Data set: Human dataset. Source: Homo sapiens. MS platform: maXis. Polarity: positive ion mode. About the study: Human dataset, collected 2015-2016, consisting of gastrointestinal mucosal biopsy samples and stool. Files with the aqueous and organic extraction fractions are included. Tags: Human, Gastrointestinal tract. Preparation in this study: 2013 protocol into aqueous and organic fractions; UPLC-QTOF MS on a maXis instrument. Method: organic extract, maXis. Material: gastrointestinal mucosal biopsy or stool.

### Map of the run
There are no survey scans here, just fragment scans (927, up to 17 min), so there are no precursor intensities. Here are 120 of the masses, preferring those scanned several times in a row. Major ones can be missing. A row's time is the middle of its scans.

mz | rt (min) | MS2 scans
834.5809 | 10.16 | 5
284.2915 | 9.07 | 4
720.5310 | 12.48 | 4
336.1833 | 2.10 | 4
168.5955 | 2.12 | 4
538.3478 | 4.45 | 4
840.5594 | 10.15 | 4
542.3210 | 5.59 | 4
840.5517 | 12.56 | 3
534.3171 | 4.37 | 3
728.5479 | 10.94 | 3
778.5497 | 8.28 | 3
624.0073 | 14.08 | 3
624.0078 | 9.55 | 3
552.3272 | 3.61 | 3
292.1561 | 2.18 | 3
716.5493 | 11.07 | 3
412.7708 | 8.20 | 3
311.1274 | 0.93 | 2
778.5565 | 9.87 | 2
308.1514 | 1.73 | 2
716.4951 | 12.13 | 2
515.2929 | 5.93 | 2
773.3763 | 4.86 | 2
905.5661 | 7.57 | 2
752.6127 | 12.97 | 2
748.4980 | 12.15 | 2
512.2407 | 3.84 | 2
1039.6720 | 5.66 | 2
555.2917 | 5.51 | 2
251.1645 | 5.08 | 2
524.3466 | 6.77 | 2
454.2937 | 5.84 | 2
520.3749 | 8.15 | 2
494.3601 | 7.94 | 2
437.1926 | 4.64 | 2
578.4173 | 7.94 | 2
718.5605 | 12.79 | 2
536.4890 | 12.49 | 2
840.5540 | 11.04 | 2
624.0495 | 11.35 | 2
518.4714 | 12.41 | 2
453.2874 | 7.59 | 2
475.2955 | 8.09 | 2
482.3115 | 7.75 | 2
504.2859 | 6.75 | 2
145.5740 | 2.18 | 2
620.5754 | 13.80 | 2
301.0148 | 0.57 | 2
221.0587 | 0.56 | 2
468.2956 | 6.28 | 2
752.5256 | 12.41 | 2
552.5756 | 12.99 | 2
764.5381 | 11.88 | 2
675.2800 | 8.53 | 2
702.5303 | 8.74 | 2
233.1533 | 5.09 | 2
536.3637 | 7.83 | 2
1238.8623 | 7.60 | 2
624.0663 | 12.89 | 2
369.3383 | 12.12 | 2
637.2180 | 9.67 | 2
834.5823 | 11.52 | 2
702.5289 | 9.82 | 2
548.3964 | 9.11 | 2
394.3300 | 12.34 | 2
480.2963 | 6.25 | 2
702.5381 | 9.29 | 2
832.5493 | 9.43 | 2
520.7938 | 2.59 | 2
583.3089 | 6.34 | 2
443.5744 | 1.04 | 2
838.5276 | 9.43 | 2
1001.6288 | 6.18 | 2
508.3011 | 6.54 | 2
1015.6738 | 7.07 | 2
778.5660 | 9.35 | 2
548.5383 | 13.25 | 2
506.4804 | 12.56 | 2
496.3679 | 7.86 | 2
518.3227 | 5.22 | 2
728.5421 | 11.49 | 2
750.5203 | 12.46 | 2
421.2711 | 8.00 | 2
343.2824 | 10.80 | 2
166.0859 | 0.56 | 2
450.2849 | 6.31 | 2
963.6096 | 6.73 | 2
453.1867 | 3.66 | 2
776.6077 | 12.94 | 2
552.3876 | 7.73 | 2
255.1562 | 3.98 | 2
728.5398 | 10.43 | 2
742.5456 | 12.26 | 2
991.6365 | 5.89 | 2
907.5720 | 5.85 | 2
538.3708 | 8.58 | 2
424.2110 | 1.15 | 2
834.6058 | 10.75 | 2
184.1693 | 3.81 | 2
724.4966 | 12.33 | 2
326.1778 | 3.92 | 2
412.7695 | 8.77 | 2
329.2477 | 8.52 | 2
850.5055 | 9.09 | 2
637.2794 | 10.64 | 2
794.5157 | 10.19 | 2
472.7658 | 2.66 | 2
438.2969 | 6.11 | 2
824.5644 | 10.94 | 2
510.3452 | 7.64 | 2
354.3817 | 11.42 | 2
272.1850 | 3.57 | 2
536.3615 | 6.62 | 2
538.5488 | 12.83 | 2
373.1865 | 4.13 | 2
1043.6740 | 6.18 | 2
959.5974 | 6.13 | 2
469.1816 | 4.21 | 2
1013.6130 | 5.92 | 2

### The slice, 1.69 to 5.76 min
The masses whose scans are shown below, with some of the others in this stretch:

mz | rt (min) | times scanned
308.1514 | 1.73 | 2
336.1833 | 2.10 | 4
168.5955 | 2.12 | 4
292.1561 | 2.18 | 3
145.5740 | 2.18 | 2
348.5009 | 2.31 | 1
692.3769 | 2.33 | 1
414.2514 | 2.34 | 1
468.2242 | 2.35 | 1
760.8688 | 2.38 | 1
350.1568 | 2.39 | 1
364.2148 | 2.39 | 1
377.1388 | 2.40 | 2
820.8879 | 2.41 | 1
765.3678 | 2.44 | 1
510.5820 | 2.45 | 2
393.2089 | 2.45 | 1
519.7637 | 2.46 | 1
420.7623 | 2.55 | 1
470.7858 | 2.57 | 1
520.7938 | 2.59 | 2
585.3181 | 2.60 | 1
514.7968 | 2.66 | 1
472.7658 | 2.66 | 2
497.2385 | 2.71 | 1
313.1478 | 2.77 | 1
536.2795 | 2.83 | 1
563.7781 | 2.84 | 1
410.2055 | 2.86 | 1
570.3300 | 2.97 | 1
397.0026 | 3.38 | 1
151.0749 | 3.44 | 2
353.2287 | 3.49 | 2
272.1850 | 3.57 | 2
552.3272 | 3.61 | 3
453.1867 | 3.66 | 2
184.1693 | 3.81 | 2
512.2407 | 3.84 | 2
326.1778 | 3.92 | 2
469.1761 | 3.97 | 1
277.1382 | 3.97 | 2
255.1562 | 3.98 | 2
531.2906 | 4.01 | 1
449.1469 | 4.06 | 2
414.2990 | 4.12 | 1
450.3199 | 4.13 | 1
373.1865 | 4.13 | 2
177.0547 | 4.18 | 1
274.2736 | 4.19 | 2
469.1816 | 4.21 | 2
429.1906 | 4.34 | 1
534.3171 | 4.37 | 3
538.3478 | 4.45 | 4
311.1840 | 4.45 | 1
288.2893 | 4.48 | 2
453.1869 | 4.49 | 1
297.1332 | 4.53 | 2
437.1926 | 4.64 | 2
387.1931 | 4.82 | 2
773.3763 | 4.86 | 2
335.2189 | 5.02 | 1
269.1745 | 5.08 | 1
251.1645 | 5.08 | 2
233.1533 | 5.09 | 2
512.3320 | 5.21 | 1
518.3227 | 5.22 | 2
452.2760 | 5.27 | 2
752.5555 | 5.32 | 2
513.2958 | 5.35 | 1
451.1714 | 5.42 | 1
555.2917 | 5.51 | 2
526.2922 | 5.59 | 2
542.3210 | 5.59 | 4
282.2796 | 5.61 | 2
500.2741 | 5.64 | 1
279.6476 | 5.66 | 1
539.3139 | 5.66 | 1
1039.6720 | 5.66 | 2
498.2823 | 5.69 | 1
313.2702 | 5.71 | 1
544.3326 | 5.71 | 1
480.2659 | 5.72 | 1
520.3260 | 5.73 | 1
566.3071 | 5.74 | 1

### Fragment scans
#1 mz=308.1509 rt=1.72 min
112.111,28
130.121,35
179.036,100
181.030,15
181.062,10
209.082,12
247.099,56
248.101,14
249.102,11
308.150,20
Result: Tentatively Cletoquine, CC(CCCNCCO)Nc1ccnc2cc(Cl)ccc12 (C16H22ClN3O, [M+H]+). Estimated probability 0.58. Likely class: Quinolines and derivatives.
Annotated peaks:
308.150 C16H23ClN3O+ (precursor)
247.099 C14H16ClN2+ (loss of C2H7NO)
209.082 C11H14ClN2+ (loss of C5H9NO)
179.036 C9H8ClN2+ (loss of C7H15NO)
130.121 C7H16NO+ (loss of C9H7ClN2)
112.111 C7H14N+ (loss of C9H9ClN2O)
Possible structures for C16H22ClN3O [M+H]+ (probability):
Cletoquine, CC(CCCNCCO)Nc1ccnc2cc(Cl)ccc12 58%
not listed 42%

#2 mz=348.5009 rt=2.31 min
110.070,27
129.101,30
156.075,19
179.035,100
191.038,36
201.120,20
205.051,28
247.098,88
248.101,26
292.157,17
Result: Low-mass fragments fit 110.070 C5H8N3+. Possible markers: 110.070 (histidine immonium).

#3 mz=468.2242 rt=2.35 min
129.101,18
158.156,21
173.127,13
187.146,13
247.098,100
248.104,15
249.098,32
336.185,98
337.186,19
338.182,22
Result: No annotation.

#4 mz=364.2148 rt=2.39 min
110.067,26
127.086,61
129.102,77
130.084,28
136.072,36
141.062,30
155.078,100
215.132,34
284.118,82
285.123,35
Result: Low-mass fragments fit 129.102 C6H13N2O+.

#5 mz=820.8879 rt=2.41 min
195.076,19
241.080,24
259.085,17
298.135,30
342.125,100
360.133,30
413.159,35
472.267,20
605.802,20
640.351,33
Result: No annotation.

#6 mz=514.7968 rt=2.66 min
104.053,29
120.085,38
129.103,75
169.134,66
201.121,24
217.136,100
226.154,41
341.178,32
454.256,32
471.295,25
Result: Not annotated.

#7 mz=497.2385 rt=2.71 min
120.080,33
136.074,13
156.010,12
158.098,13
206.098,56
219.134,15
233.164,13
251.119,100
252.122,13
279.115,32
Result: Low-mass fragments fit 120.080 C8H10N+. Possible markers: 120.080 (phenylalanine immonium).

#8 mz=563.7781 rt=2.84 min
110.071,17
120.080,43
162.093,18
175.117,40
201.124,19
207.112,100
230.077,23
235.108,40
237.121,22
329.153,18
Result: Low-mass fragments fit 120.080 C8H10N+. Possible markers: 120.080 (phenylalanine immonium).

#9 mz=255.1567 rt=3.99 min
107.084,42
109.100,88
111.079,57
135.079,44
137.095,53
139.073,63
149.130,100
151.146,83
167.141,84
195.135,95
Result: Tentative composition C14H23O4+. A better scan would help confirm this. Much of the strong signal is not assigned to this ion.

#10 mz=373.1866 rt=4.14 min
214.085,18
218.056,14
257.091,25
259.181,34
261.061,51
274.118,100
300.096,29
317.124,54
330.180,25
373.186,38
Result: Probably not a sample metabolite as such: calcium adduct ion, CaC15H31N3O5+. Estimated probability 0.74.

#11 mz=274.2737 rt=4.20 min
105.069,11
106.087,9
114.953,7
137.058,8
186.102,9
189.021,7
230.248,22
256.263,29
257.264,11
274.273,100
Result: Ion formula C16H36NO2+; adduct and structure open.

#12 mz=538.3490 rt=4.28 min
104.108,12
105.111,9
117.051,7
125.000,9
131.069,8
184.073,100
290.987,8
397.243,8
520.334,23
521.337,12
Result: Ion C26H53NO8P+, likely [M+H]+ of C26H52NO8P; structure open. Estimated probability 0.77. Likely class: Glycerophospholipids.
Annotated peaks:
520.334 C26H51NO7P+ (loss of H2O)
131.069 C6H11O3+
125.000 C2H6O4P+

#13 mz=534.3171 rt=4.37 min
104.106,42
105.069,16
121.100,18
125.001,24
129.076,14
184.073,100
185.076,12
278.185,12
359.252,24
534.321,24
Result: Tentative composition C26H49NO8P+. Estimated probability 0.90. Likely class: Glycerophospholipids.
Annotated peaks:
534.321 C26H49NO8P+ (precursor)
278.185 C13H29NO3P+
121.100 C9H13+
105.069 C8H9+
104.106 C5H14NO+

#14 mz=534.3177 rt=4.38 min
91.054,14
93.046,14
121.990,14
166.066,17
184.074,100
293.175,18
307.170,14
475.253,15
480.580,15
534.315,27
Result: Tentative composition C26H49NO8P+. A better scan would help confirm this.

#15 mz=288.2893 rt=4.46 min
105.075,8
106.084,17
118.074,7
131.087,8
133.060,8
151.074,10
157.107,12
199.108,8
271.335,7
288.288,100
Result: Tentative composition C17H38NO2+.

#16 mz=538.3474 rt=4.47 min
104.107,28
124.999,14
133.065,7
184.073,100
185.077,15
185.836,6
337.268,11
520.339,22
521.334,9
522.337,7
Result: A weak lead: LPC 18:1;O, C26H52NO8P, [M+H]+. Estimated probability 0.59.
Annotated peaks:
520.339 C26H51NO7P+ (loss of H2O)
133.065 C9H9O+
124.999 C2H6O4P+
104.107 C5H14NO+

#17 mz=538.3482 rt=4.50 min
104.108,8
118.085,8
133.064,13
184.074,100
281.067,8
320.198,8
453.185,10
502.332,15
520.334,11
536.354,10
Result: Ion C26H53NO8P+, likely [M+H]+ of C26H52NO8P; structure open. Estimated probability 0.71. Likely class: Glycerophospholipids.
Annotated peaks:
520.334 C26H51NO7P+ (loss of H2O)
320.198 C15H31NO4P+
133.064 C9H9O+
118.085 C5H12NO2+

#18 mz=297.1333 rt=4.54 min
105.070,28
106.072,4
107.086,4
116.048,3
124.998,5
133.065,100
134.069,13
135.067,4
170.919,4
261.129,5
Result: Tentative composition C15H21O6+. A better scan would help confirm this. Estimated probability 0.76.
Annotated peaks:
133.065 C9H9O+ (loss of C6H12O5)
105.070 C8H9+ (loss of C7H12O6)

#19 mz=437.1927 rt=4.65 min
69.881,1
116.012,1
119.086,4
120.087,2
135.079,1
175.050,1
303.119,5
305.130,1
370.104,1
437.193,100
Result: Tentative composition C24H30NaO6+. A better scan would help confirm this.

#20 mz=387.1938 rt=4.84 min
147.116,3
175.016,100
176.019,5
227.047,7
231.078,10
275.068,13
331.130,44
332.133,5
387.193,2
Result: Tentative composition C19H32O6P+.

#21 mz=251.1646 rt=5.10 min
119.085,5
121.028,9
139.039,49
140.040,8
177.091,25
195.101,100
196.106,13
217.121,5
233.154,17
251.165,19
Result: Likely 3,5-Di-Tert-Butyl-4-Hydroxybenzoic Acid, CC(C)(C)c1cc(C(=O)O)cc(C(C)(C)C)c1O (C15H22O3, [M+H]+). Estimated probability 0.70. Likely class: Benzene and substituted derivatives.
Annotated peaks:
251.165 C15H23O3+ (precursor)
233.154 C15H21O2+ (loss of H2O)
217.121 C14H17O2+
195.101 C11H15O3+ (loss of C4H8)
177.091 C11H13O2+ (loss of C4H10O)
139.039 C7H7O3+ (loss of C8H16)
121.028 C7H5O2+ (loss of C8H18O)
119.085 C9H11+ (loss of C6H12O3)
Possible structures for C15H22O3 [M+H]+ (probability):
3,5-Di-Tert-Butyl-4-Hydroxybenzoic Acid, CC(C)(C)c1cc(C(=O)O)cc(C(C)(C)C)c1O 70%
not listed 30%

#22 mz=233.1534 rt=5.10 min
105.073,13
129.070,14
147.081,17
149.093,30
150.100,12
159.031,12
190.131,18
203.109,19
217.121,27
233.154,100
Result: Tentative composition C15H21O2+. Much of the strong signal is not assigned to this ion.

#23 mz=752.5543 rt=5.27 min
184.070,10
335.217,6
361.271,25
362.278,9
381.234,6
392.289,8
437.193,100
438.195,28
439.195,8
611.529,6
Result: Tentative composition C43H79NO7P+. Much of the strong signal is not assigned to this ion.

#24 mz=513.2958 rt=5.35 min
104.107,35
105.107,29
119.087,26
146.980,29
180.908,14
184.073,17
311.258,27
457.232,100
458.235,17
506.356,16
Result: Losses from the precursor: C4H8 to 457.232. Low-mass fragments fit 104.107 C5H14NO+. Possible markers: 104.107 (choline).

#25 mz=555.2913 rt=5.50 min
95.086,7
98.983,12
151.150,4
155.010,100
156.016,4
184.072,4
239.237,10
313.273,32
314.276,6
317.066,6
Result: Probably LPI 16:0, C25H49O12P, as [M+H-H2O]+. Estimated probability 0.71.
Annotated peaks:
313.273 C19H37O3+
239.237 C16H31O+
155.010 C3H8O5P+
98.983 H4O4P+
95.086 C7H11+

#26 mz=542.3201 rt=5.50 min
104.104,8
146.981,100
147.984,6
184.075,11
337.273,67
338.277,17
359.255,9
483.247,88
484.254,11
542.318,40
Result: Ion C26H50NNaO7P+, likely [M+Na]+ of C26H50NO7P; structure open. Estimated probability 0.96. Likely class: Glycerophospholipids.
Annotated peaks:
542.318 C26H50NNaO7P+ (precursor)
483.247 C23H41NaO7P+ (loss of C3H9N)
337.273 C21H37O3+
146.981 C2H5NaO4P+

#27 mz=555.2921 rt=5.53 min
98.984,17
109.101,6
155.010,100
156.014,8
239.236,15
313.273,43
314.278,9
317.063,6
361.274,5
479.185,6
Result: A weak lead: LPI 16:0, C25H49O12P, [M+H-H2O]+. Estimated probability 0.51.
Annotated peaks:
361.274 C23H37O3+
317.063 C9H18O10P+
313.273 C19H37O3+
239.236 C16H31O+
155.010 C3H8O5P+
109.101 C8H13+
98.984 H4O4P+

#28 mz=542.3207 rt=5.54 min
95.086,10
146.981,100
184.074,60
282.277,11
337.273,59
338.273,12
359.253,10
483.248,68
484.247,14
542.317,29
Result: Probably LPC 18:2, C26H50NO7P, as [M+Na]+. Estimated probability 0.76.
Annotated peaks:
542.317 C26H50NNaO7P+ (precursor)
483.248 C23H41NaO7P+ (loss of C3H9N)
359.253 C21H36NaO3+ (loss of C5H14NO4P)
337.273 C21H37O3+
282.277 C18H36NO+
146.981 C2H5NaO4P+
95.086 C7H11+

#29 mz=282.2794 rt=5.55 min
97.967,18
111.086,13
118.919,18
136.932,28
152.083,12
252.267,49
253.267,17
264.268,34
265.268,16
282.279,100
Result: Tentative composition C18H36NO+. Much of the strong signal is not assigned to this ion.

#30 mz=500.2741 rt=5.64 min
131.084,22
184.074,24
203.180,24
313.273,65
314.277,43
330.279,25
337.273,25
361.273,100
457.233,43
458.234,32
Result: A weak lead: LPE 18:2, C23H44NO7P, [M+Na]+. A better scan would help confirm this. Estimated probability 0.67.
Annotated peaks:
457.233 C21H39NaO7P+ (loss of C2H5N)
337.273 C21H37O3+ (loss of C2H7NNaO4P)
330.279 C22H36NO+
313.273 C19H37O3+ (loss of C4H7NNaO4P)
131.084 C10H11+

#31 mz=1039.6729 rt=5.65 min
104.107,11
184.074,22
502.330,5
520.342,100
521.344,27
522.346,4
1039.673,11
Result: Comes out with scan 28, and together they fit one molecule, C26H50NO7P, as [M+Na]+ there and [2M+H]+ here. The ion is then C52H101N2O14P2+.

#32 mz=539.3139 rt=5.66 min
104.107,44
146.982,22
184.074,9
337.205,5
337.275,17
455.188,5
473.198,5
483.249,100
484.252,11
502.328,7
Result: Losses from the precursor: C4H8 to 483.249. Low-mass fragments fit 104.107 C5H14NO+. Possible markers: 104.107 (choline).

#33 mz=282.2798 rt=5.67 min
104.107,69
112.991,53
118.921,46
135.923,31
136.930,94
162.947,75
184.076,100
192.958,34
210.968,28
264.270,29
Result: Losses from the precursor: H2O to 264.270. Low-mass fragments fit 104.107 C5H14NO+. Possible markers: 104.107 (choline).

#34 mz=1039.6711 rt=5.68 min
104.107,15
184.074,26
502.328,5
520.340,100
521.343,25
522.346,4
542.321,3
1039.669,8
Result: Comes out with scan 28, and together they fit one molecule, C26H50NO7P, as [M+Na]+ there and [2M+H]+ here. The ion is then C52H101N2O14P2+.

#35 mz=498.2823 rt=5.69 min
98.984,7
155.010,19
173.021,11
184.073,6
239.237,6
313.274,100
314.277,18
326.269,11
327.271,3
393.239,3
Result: Probably LPS 16:0, C22H44NO9P, as [M+H]+. Estimated probability 0.76.
Annotated peaks:
326.269 C19H36NO3+ (loss of C3H9O6P)
313.274 C19H37O3+ (loss of C3H8NO6P)
239.237 C16H31O+
173.021 C3H10O6P+
155.010 C3H8O5P+
98.984 H4O4P+

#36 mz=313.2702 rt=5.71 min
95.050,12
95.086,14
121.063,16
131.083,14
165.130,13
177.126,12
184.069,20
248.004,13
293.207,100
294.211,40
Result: Low-mass fragments fit 95.086 C7H11+.

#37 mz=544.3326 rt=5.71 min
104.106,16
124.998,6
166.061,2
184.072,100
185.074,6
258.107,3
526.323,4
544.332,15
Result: A weak lead: LPC 20:5, C28H48NO7P, [M+H]+. The selected precursor is its M+2 isotope peak. Estimated probability 0.61.

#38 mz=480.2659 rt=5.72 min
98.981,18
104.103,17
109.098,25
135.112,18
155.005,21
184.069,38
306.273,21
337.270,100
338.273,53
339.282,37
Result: Low-mass fragments fit 135.112 C5H15N2O2+.

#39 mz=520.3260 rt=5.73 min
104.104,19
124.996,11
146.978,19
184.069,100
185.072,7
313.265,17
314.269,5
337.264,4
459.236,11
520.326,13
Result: Tentative composition C24H50NNaO7P+. The selected precursor is its M+2 isotope peak. Estimated probability 0.63.

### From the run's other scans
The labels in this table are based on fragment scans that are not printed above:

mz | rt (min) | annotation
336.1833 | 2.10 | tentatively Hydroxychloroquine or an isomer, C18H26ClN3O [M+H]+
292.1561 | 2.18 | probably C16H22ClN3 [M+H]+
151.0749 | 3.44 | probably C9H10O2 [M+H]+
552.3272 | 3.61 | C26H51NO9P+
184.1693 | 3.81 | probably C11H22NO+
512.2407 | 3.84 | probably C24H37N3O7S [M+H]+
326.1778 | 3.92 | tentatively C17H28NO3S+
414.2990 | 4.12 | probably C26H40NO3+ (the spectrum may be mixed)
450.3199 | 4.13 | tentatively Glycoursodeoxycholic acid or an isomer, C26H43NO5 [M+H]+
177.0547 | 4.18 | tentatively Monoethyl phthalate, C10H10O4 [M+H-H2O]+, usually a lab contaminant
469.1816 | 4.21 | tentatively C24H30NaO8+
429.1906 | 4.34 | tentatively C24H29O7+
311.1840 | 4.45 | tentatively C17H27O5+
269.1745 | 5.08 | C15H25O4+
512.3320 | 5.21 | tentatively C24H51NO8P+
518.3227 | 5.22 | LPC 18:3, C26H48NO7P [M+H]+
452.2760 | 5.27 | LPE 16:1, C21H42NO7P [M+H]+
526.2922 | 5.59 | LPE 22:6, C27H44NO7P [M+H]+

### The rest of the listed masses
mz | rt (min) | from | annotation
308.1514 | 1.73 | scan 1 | tentatively Cletoquine, C16H22ClN3O [M+H]+
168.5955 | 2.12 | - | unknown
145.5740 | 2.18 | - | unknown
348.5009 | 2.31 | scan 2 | unknown
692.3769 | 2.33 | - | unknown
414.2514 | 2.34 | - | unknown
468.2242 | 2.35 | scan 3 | unknown
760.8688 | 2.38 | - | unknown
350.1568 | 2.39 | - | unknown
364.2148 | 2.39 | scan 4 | unknown
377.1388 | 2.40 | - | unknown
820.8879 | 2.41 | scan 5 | unknown
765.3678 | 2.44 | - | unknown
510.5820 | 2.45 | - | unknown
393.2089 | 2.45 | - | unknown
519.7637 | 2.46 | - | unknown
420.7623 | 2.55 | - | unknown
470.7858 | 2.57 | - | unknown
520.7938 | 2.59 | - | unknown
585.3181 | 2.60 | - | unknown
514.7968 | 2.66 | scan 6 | unknown
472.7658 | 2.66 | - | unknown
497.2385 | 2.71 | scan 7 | unknown
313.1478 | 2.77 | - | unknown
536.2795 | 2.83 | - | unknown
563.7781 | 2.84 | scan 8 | unknown
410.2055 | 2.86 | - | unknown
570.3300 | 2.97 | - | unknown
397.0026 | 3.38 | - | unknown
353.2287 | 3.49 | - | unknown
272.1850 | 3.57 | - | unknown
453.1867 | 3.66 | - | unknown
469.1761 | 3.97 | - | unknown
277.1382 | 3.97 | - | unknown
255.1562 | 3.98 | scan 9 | tentatively C14H23O4+ (the spectrum may be mixed)
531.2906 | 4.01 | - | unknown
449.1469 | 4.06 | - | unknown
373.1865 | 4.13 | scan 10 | probably a calcium adduct ion
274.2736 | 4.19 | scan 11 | probably C16H36NO2+
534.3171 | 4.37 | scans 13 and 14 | tentatively C26H49NO8P+
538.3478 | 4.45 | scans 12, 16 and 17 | tentatively LPC 18:1;O, C26H52NO8P [M+H]+
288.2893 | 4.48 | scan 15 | tentatively C17H38NO2+
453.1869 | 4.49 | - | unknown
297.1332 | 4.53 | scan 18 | tentatively C15H21O6+
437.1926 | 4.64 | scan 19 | tentatively C24H30NaO6+
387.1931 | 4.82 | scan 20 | tentatively C19H32O6P+
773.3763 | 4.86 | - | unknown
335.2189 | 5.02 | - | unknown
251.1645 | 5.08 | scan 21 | likely 3,5-Di-Tert-Butyl-4-Hydroxybenzoic Acid, C15H22O3 [M+H]+, usually a lab contaminant
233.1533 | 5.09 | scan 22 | tentatively C15H21O2+ (the spectrum may be mixed)
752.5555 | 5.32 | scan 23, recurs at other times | tentatively C43H79NO7P+ (the spectrum may be mixed) (perhaps background, or a peak's tail)
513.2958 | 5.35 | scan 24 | unknown
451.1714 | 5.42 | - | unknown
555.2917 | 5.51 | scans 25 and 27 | likely LPI 16:0, C25H49O12P [M+H-H2O]+
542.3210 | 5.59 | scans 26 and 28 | likely LPC 18:2, C26H50NO7P [M+Na]+
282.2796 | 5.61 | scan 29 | tentatively C18H36NO+ (the spectrum may be mixed)
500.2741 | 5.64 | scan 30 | tentatively LPE 18:2, C23H44NO7P [M+Na]+
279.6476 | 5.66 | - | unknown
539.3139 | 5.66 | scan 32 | unknown
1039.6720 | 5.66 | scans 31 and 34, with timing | probably [2M+H]+ of the molecule that gives 542.3210 (likely LPC 18:2)
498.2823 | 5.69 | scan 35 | likely LPS 16:0, C22H44NO9P [M+H]+
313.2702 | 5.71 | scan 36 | unknown
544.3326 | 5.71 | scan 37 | perhaps an isotope peak of C28H49NO7P+
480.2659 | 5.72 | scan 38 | unknown
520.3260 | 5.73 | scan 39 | perhaps an isotope peak of C24H50NNaO7P+
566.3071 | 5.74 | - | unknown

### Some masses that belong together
- At 5.59 min, 2 masses probably come from one molecule, likely LPC 18:2 (C26H50NO7P): 542.3210 [M+Na]+ and 1039.6720 [2M+H]+.